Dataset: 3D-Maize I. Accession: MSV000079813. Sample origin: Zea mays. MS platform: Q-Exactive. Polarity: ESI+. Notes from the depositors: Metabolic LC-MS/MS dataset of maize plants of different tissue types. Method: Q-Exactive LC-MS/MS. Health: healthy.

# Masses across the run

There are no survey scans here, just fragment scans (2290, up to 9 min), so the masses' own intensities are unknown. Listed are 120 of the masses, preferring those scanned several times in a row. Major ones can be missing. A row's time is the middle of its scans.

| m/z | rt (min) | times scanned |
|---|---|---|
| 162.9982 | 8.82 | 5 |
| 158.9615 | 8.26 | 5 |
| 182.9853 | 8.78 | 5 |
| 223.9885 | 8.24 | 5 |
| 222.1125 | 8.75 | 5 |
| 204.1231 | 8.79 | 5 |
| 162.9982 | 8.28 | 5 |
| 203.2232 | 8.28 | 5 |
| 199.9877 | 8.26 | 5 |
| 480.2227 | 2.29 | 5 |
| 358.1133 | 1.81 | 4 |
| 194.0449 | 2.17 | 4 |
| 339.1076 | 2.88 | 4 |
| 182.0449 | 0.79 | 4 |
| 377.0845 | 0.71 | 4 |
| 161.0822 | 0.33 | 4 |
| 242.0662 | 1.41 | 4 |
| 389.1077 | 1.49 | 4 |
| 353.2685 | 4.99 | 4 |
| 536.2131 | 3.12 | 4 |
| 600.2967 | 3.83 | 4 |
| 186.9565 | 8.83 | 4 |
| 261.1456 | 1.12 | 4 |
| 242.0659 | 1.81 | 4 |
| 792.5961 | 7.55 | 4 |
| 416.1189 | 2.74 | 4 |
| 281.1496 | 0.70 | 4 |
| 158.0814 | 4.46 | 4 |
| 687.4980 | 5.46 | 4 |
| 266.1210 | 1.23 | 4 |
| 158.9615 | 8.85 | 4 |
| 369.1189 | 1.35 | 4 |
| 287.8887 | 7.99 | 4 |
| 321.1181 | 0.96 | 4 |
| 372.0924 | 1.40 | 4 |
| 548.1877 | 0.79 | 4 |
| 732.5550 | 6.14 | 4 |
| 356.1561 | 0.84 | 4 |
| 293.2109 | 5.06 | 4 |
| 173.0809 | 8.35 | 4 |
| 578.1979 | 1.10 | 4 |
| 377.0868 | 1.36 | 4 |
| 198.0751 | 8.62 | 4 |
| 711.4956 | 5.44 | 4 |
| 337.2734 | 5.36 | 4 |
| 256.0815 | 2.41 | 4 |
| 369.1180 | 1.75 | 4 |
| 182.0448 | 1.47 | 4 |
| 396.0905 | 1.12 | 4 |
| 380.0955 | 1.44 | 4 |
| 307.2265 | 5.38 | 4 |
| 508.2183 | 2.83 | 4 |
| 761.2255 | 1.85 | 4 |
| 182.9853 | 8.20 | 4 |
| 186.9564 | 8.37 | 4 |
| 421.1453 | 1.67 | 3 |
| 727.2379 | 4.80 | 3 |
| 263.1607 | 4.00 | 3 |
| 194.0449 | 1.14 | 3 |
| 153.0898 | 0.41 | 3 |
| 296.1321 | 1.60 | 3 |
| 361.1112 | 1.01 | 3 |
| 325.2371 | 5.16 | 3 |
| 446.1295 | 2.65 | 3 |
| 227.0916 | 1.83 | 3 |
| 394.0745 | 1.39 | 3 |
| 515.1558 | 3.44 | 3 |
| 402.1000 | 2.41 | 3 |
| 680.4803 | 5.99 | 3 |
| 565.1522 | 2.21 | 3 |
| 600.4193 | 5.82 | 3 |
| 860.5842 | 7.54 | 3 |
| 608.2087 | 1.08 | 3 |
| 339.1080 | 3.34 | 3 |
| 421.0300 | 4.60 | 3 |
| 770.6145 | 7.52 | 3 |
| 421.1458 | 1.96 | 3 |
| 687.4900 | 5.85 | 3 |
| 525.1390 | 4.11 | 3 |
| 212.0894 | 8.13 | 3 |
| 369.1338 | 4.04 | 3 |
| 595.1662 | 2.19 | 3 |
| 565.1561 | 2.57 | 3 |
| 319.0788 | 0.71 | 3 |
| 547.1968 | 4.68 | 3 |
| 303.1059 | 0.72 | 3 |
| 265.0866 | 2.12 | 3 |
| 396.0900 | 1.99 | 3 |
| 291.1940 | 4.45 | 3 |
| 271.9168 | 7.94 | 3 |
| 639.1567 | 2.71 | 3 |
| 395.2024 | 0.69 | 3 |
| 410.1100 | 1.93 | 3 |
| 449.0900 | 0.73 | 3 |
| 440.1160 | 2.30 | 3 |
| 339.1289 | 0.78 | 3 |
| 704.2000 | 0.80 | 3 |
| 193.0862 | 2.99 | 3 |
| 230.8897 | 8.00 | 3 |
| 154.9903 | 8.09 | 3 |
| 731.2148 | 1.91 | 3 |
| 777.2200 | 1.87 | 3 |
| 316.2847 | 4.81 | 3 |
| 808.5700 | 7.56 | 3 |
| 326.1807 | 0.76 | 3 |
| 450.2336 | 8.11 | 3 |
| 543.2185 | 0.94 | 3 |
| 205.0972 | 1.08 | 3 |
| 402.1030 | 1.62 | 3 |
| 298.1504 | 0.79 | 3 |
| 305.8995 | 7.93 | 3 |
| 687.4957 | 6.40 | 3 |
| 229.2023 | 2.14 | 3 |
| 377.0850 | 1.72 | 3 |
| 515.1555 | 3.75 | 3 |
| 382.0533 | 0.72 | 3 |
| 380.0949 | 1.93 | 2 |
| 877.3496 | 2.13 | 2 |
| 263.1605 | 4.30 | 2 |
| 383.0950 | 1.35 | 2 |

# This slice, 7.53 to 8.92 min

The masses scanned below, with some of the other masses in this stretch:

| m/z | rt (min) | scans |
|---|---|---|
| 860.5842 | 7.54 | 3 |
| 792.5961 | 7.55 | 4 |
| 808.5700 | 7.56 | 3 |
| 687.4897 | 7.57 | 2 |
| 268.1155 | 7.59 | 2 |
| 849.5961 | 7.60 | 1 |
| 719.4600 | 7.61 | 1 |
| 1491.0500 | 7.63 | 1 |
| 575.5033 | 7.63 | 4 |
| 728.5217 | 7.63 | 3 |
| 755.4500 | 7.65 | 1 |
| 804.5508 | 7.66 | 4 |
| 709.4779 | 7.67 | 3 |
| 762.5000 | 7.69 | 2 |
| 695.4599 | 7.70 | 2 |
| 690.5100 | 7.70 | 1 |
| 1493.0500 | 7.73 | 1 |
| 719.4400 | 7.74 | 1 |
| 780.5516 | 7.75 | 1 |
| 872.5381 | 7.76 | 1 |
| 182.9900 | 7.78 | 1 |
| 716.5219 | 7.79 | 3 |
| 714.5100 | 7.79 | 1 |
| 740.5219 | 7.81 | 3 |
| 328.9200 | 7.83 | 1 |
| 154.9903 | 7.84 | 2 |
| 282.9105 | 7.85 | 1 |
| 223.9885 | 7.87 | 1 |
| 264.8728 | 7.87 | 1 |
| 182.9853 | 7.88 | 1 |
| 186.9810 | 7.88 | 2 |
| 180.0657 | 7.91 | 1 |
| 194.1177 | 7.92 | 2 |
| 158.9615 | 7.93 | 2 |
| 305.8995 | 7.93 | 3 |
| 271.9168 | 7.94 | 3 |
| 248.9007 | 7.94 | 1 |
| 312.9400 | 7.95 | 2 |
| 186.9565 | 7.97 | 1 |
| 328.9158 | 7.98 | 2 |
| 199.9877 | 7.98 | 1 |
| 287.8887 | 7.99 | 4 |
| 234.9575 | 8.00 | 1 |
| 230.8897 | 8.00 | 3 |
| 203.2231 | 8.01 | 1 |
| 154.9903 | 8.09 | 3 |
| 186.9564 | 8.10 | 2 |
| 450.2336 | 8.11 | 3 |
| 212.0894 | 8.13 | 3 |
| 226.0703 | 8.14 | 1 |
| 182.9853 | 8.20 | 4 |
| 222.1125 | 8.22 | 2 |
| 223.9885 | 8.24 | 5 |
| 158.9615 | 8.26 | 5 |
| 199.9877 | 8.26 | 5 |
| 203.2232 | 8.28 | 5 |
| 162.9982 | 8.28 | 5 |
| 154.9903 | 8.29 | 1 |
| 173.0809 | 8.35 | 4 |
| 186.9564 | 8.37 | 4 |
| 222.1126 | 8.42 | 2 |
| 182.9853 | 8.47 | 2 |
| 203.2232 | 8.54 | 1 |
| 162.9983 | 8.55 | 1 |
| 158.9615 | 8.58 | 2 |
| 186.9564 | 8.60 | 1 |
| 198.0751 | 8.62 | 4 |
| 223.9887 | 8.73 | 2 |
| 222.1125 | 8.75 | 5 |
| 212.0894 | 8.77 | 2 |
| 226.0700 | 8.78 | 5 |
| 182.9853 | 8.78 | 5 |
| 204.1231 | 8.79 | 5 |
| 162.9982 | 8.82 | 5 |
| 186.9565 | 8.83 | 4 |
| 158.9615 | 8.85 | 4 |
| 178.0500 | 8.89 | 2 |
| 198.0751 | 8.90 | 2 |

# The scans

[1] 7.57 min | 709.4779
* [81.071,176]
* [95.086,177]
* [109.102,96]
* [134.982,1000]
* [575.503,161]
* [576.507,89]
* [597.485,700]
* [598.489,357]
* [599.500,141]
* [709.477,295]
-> Ion C38H71NaO8P+, likely [M+Na]+ of C38H71O8P; structure open. Estimated probability 0.99. Likely class: Glycerophospholipids.
Ranked candidates for C38H71O8P [M+Na]+:
  CCCCCC=CCC=CCCCCCCCC(=O)OC(COC(=O)CCCCCCCCCCCCCCC)COP(=O)(O)OC: 0.21
  CCCC=CCC=CCCCCCCCC(=O)OC(COC(=O)CCCCCCCCCCCCCCCCC)COP(=O)(O)OC: 0.04
  CCCCCC=CCC=CCCCCCCCCCC(=O)OC(COC(=O)CCCCCCCCCCCCC)COP(=O)(O)OC: 0.03
  CCCCCCC=CCC=CCCCCCCCC(=O)OC(COC(=O)CCCCCCCCCCCCCC)COP(=O)(O)OC: 0.03
  something else: 0.69
Annotated peaks:
  709.477 C38H71NaO8P+ (precursor)
  134.982 CH5NaO4P+
  109.102 C8H13+
  95.086 C7H11+
  81.071 C6H9+

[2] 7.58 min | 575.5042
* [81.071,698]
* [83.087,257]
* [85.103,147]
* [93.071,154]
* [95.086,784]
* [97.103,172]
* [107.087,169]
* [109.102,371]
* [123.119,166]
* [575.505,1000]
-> Small ions: 109.102 C8H13+, 95.086 C7H11+.

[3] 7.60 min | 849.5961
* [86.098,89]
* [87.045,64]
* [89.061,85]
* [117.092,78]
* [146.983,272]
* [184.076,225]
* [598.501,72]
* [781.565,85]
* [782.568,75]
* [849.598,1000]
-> Best ion formula, uncertain: C44H86N2O11P+.

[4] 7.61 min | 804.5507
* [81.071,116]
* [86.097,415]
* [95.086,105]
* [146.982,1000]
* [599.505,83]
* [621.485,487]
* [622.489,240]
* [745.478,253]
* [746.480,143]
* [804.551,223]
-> Tentatively the lipid PC 36:4 (C44H80NO8P, [M+Na]+). Estimated probability 0.60.
Annotated peaks:
  804.551 C44H80NNaO8P+ (precursor)
  745.478 C41H71NaO8P+ (loss of C3H9N)
  146.982 C2H5NaO4P+
  95.086 C7H11+
  86.097 C5H12N+
  81.071 C6H9+

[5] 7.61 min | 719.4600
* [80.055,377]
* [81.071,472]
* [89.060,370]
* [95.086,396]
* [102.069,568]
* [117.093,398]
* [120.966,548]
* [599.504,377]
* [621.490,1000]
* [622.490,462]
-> Best ion formula, uncertain: C39H69NaO8P+. A better scan would help confirm this.

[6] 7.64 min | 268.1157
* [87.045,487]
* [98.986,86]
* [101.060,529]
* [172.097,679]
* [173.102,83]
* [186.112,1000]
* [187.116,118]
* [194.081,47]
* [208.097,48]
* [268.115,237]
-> Ion C11H19NNaO5+, likely [M+Na]+ of C11H19NO5; structure open. Estimated probability 0.84. Likely class: Carboxylic acids and derivatives. Another ion of the same compound would help confirm this.
Annotated peaks:
  268.115 C11H19NNaO5+ (precursor)
  208.097 C11H14NO3+
  194.081 C10H12NO3+
  186.112 C9H16NO3+ (loss of C2H3NaO2)
  172.097 C8H14NO3+ (loss of C3H5NaO2)
  101.060 C5H9O2+
  87.045 C4H7O2+

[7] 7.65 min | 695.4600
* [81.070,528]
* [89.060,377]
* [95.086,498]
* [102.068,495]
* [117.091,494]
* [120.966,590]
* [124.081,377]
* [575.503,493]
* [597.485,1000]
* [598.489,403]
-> Ion C37H69NaO8P+, likely [M+Na]+ of C37H69O8P; structure open.

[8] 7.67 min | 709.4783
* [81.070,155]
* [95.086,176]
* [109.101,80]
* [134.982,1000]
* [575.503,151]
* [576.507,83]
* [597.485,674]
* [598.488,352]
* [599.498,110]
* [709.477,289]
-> Ion C38H71NaO8P+, likely [M+Na]+ of C38H71O8P; structure open. Estimated probability 0.99. Likely class: Glycerophospholipids.
Ranked candidates for C38H71O8P [M+Na]+:
  CCCCCC=CCC=CCCCCCCCC(=O)OC(COC(=O)CCCCCCCCCCCCCCC)COP(=O)(O)OC: 0.21
  CCCC=CCC=CCCCCCCCC(=O)OC(COC(=O)CCCCCCCCCCCCCCCCC)COP(=O)(O)OC: 0.04
  CCCCCC=CCC=CCCCCCCCCCC(=O)OC(COC(=O)CCCCCCCCCCCCC)COP(=O)(O)OC: 0.03
  CCCCCCC=CCC=CCCCCCCCC(=O)OC(COC(=O)CCCCCCCCCCCCCC)COP(=O)(O)OC: 0.03
  something else: 0.69
Annotated peaks:
  709.477 C38H71NaO8P+ (precursor)
  134.982 CH5NaO4P+
  109.101 C8H13+
  95.086 C7H11+
  81.070 C6H9+

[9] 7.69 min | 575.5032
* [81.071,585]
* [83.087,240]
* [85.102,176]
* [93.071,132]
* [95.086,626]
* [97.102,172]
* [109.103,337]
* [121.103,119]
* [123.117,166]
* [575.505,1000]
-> Best ion formula, uncertain: C37H67O4+. The call may need more than this one scan. Estimated probability 0.75.
Annotated peaks:
  575.505 C37H67O4+ (precursor)
  123.117 C9H15+
  97.102 C7H13+
  95.086 C7H11+
  85.102 C6H13+
  81.071 C6H9+

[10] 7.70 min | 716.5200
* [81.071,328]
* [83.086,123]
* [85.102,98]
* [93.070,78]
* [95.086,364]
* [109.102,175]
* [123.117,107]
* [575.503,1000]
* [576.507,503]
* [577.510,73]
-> PE 34:2, C39H74NO8P, [M+H]+; phosphatidylethanolamine by its class-specific fragments.
Annotated peaks:
  575.503 C37H67O4+
  123.117 C9H15+
  109.102 C8H13+
  95.086 C7H11+
  93.070 C7H9+
  85.102 C6H13+
  83.086 C6H11+
  81.071 C6H9+

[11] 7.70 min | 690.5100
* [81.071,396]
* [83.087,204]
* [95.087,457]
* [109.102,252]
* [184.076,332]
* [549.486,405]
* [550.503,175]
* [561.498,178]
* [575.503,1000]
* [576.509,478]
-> The ion is C37H73NO8P+. A better scan would help confirm this.

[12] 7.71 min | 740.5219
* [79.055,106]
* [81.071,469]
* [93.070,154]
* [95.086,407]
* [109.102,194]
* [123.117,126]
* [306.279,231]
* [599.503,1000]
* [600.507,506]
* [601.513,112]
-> phosphatidylethanolamine; PE 36:4; C41H74NO8P; [M+H]+.
Annotated peaks:
  599.503 C39H67O4+
  306.279 C20H36NO+
  123.117 C9H15+
  109.102 C8H13+
  95.086 C7H11+
  93.070 C7H9+
  81.071 C6H9+
  79.055 C6H7+

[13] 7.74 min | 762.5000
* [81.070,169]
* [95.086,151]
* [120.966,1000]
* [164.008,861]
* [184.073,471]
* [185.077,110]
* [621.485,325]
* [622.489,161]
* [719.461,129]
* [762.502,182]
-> Precursor loses C2H8NO4P to 621.485. Small ions: 95.086 C7H11+, 81.070 C6H9+.

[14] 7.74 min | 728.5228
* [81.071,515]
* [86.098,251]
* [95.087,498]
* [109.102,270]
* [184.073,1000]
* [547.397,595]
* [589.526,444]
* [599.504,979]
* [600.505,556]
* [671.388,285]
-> Best ion formula, uncertain: C40H75NO8P+. A better scan would help confirm this. Estimated probability 0.77.
Ranked candidates for C40H71O8P [M+NH4]+:
  CCCCCC=CCC=CCCCCCCCC(=O)OCC(COP(=O)(O)OC)OC(=O)CCCCCCCC=CCC=CCCCCC: 0.10
  something else: 0.90
Annotated peaks:
  599.504 C39H67O4+
  184.073 C5H15NO4P+
  109.102 C8H13+

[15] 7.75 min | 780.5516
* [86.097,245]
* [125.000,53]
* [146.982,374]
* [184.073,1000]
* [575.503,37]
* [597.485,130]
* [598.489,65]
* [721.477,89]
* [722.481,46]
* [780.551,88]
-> The ion is C42H80NNaO8P+. Estimated probability 0.99. Likely class: Glycerophospholipids.
Annotated peaks:
  780.551 C42H80NNaO8P+ (precursor)
  721.477 C39H71NaO8P+ (loss of C3H9N)
  146.982 C2H5NaO4P+
  86.097 C5H12N+

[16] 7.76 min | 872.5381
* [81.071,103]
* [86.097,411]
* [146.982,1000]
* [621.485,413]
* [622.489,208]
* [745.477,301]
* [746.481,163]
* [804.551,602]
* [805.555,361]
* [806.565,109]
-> Small ions: 86.097 C5H12N+, 81.071 C6H9+.

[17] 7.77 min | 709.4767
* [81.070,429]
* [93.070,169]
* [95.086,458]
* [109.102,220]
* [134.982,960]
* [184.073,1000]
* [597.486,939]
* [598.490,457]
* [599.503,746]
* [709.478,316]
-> Small ions: 109.102 C8H13+, 95.086 C7H11+, 93.070 C7H9+, 81.070 C6H9+.

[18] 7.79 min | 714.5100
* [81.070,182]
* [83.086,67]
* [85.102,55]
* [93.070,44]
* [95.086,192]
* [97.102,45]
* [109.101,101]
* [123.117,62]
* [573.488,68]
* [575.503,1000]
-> The ion is C39H73NO8P+. Estimated probability 0.99. Likely class: Glycerophospholipids.
Annotated peaks:
  575.503 C37H67O4+
  573.488 C37H65O4+
  123.117 C9H15+
  109.101 C8H13+
  97.102 C7H13+
  95.086 C7H11+
  93.070 C7H9+
  85.102 C6H13+
  83.086 C6H11+
  81.070 C6H9+

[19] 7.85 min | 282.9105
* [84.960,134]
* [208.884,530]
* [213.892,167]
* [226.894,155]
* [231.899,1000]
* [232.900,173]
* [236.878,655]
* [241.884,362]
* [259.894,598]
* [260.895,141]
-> Reads as inorganic or metal-containing ion. Estimated probability 0.80.

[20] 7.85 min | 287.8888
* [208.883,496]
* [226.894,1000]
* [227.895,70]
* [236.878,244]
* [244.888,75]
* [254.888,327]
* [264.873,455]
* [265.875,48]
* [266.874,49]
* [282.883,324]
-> Reads as inorganic or metal-containing ion. Estimated probability 0.80.

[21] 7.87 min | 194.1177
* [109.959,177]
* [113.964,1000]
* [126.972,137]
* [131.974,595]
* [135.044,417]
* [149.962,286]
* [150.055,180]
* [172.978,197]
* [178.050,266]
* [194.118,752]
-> Best ion formula, uncertain: C11H16NO2+. Much of the strong signal is not assigned to this ion.

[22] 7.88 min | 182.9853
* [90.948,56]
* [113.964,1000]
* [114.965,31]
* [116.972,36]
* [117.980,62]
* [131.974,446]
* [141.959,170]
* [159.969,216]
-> Reads as inorganic or metal-containing ion. Estimated probability 0.80.

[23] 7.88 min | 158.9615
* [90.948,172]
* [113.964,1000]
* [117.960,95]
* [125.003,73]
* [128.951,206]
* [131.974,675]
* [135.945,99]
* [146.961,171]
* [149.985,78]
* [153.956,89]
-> Reads as salt cluster ion. Estimated probability 0.80.

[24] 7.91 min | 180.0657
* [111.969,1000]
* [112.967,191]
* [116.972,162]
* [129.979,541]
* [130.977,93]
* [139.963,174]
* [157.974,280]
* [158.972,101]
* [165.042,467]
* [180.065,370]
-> Reads as calcium adduct ion (CaC4H13N4Na+). Estimated probability 0.52.

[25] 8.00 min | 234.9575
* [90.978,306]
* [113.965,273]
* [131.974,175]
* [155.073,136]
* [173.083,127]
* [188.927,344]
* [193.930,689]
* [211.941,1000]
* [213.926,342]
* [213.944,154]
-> Reads as inorganic or metal-containing ion. Estimated probability 0.80.

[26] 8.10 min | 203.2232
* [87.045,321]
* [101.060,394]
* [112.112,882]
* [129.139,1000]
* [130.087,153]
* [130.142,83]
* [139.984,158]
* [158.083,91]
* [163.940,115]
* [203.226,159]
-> Likely Spermine, NCCCNCCCCNCCCN (C10H26N4, [M+H]+). Much of the strong signal is not assigned to this ion.

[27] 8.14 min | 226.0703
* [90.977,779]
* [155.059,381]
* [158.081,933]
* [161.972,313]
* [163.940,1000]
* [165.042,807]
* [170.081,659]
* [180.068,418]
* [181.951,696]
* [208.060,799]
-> Precursor loses H2O to 208.060.

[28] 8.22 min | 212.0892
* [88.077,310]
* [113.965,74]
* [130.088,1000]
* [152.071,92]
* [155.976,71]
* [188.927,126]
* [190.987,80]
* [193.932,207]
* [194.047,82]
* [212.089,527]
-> The ion is C8H15NNaO4+. A better scan would help confirm this. Much of the strong signal is not assigned to this ion.

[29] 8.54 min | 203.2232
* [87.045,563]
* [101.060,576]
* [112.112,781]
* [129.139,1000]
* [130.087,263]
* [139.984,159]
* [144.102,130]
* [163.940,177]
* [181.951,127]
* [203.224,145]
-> Likely Spermine, NCCCNCCCCNCCCN (C10H26N4, [M+H]+). Much of the strong signal is not assigned to this ion.

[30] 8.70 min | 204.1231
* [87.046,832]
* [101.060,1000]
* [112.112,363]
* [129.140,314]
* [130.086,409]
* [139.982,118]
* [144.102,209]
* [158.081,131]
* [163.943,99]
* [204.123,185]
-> The ion is C9H18NO4+. Estimated probability 0.99. Likely class: Carboxylic acids and derivatives.
Annotated peaks:
  204.123 C9H18NO4+ (precursor)
  158.081 C7H12NO3+ (loss of C2H6O)
  144.102 C7H14NO2+ (loss of C2H4O2)
  130.086 C6H12NO2+ (loss of C3H6O2)
  112.112 C7H14N+ (loss of C2H4O4)
  101.060 C5H9O2+

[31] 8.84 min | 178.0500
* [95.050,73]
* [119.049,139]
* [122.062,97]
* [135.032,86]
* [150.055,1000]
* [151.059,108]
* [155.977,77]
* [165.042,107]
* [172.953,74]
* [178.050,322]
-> Ion C9H8NO3+, likely [M+H]+ of C9H7NO3; structure open. A better scan would help confirm this. Estimated probability 0.77.
Ranked candidates:
  5-Methoxyisatin, COc1ccc2c(c1)C(=O)C(=O)N2 as [M+H]+: 0.07
  2-Hydroxy-7-methoxy-2H-1,4-benzoxazin-3(4H)-one, COc1ccc2c(c1)OC(O)C(=O)N2 as [M+H-H2O]+: 0.03
  something else: 0.90
Annotated peaks:
  178.050 C9H8NO3+ (precursor)
  165.042 C8H7NO3+•
  150.055 C8H8NO2+ (loss of CO)
  119.049 C8H7O+ (loss of CHNO2)
  95.050 C6H7O+ (loss of C3HNO2)

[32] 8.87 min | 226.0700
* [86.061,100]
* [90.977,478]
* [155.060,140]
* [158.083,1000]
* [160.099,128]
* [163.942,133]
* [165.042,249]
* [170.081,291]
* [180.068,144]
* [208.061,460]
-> Best ion formula, uncertain: C10H12NO5+. A better scan would help confirm this. Much of the strong signal is not assigned to this ion.

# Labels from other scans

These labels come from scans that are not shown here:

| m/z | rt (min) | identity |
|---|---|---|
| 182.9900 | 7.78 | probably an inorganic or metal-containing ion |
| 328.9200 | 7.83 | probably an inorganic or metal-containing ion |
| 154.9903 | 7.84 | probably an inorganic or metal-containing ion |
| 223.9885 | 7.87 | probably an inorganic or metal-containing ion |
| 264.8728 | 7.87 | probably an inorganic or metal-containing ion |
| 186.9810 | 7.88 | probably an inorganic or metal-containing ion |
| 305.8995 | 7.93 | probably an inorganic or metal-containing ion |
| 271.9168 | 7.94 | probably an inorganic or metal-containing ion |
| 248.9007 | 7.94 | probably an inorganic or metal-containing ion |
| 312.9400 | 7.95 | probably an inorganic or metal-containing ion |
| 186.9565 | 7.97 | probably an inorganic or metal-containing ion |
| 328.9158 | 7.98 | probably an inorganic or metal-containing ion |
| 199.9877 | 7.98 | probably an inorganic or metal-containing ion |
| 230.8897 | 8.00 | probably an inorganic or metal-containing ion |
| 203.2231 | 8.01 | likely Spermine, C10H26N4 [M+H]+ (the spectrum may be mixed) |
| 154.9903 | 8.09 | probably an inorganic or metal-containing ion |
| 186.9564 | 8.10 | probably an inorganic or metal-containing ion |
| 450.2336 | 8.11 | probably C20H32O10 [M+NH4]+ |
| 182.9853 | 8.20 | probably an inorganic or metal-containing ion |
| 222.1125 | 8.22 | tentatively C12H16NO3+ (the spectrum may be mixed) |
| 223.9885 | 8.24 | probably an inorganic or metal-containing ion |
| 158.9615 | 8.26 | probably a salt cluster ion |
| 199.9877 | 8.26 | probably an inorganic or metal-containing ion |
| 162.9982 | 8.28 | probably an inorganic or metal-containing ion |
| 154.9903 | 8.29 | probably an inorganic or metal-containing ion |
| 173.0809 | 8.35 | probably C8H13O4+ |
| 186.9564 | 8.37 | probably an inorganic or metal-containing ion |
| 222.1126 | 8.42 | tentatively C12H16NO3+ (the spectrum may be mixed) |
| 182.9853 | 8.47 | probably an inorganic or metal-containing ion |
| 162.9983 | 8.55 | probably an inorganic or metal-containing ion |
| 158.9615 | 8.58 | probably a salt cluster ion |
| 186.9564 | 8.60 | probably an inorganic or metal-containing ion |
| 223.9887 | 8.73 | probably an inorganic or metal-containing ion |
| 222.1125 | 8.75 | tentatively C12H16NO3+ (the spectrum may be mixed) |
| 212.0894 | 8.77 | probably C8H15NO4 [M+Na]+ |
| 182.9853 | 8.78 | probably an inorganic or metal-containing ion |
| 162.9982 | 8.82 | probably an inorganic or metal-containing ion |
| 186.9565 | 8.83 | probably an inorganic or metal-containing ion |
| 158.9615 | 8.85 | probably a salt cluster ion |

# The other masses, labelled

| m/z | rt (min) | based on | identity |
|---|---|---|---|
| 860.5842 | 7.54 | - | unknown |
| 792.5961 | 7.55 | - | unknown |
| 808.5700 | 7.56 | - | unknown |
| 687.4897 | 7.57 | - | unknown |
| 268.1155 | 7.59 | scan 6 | probably C11H19NO5 [M+Na]+ |
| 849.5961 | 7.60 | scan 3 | tentatively C44H86N2O11P+ |
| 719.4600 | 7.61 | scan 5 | tentatively C39H69NaO8P+ |
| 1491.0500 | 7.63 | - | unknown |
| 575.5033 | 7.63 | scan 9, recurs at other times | tentatively C37H67O4+ (perhaps background, or a peak's tail) |
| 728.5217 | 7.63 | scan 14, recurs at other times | tentatively C40H75NO8P+ (perhaps background, or a peak's tail) |
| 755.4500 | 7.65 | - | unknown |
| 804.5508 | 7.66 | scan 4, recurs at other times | tentatively PC 36:4, C44H80NO8P [M+Na]+ (perhaps background, or a peak's tail) |
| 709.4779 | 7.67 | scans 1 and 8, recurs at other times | probably C38H71O8P [M+Na]+ (perhaps background, or a peak's tail) |
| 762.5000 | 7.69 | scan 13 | unknown |
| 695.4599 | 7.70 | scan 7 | probably C37H69O8P [M+Na]+ |
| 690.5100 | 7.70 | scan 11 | probably C37H73NO8P+ |
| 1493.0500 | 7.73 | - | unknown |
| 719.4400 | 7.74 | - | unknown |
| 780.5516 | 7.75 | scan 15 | C42H80NNaO8P+ |
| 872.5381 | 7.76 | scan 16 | unknown |
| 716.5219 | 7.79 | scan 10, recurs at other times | PE 34:2, C39H74NO8P [M+H]+ (perhaps background, or a peak's tail) |
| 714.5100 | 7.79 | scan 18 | C39H73NO8P+ |
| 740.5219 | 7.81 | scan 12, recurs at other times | PE 36:4, C41H74NO8P [M+H]+ (perhaps background, or a peak's tail) |
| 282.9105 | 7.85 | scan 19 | probably an inorganic or metal-containing ion |
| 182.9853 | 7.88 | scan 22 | probably an inorganic or metal-containing ion |
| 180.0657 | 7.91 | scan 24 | probably a calcium adduct ion |
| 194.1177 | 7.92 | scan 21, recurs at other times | tentatively C11H16NO2+ (the spectrum may be mixed) (perhaps background, or a peak's tail) |
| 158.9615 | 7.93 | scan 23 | probably a salt cluster ion |
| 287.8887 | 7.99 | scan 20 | probably an inorganic or metal-containing ion |
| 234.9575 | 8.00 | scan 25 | probably an inorganic or metal-containing ion |
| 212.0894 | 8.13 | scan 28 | probably C8H15NNaO4+ (the spectrum may be mixed) |
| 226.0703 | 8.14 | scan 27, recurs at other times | unknown (perhaps background, or a peak's tail) |
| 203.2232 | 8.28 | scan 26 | likely Spermine, C10H26N4 [M+H]+ (the spectrum may be mixed) |
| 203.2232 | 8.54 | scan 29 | likely Spermine, C10H26N4 [M+H]+ (the spectrum may be mixed) |
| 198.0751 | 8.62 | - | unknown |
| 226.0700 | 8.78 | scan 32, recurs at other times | tentatively C10H12NO5+ (the spectrum may be mixed) (perhaps background, or a peak's tail) |
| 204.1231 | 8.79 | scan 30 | C9H18NO4+ |
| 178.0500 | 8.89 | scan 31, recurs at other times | probably C9H7NO3 [M+H]+ (perhaps background, or a peak's tail) |
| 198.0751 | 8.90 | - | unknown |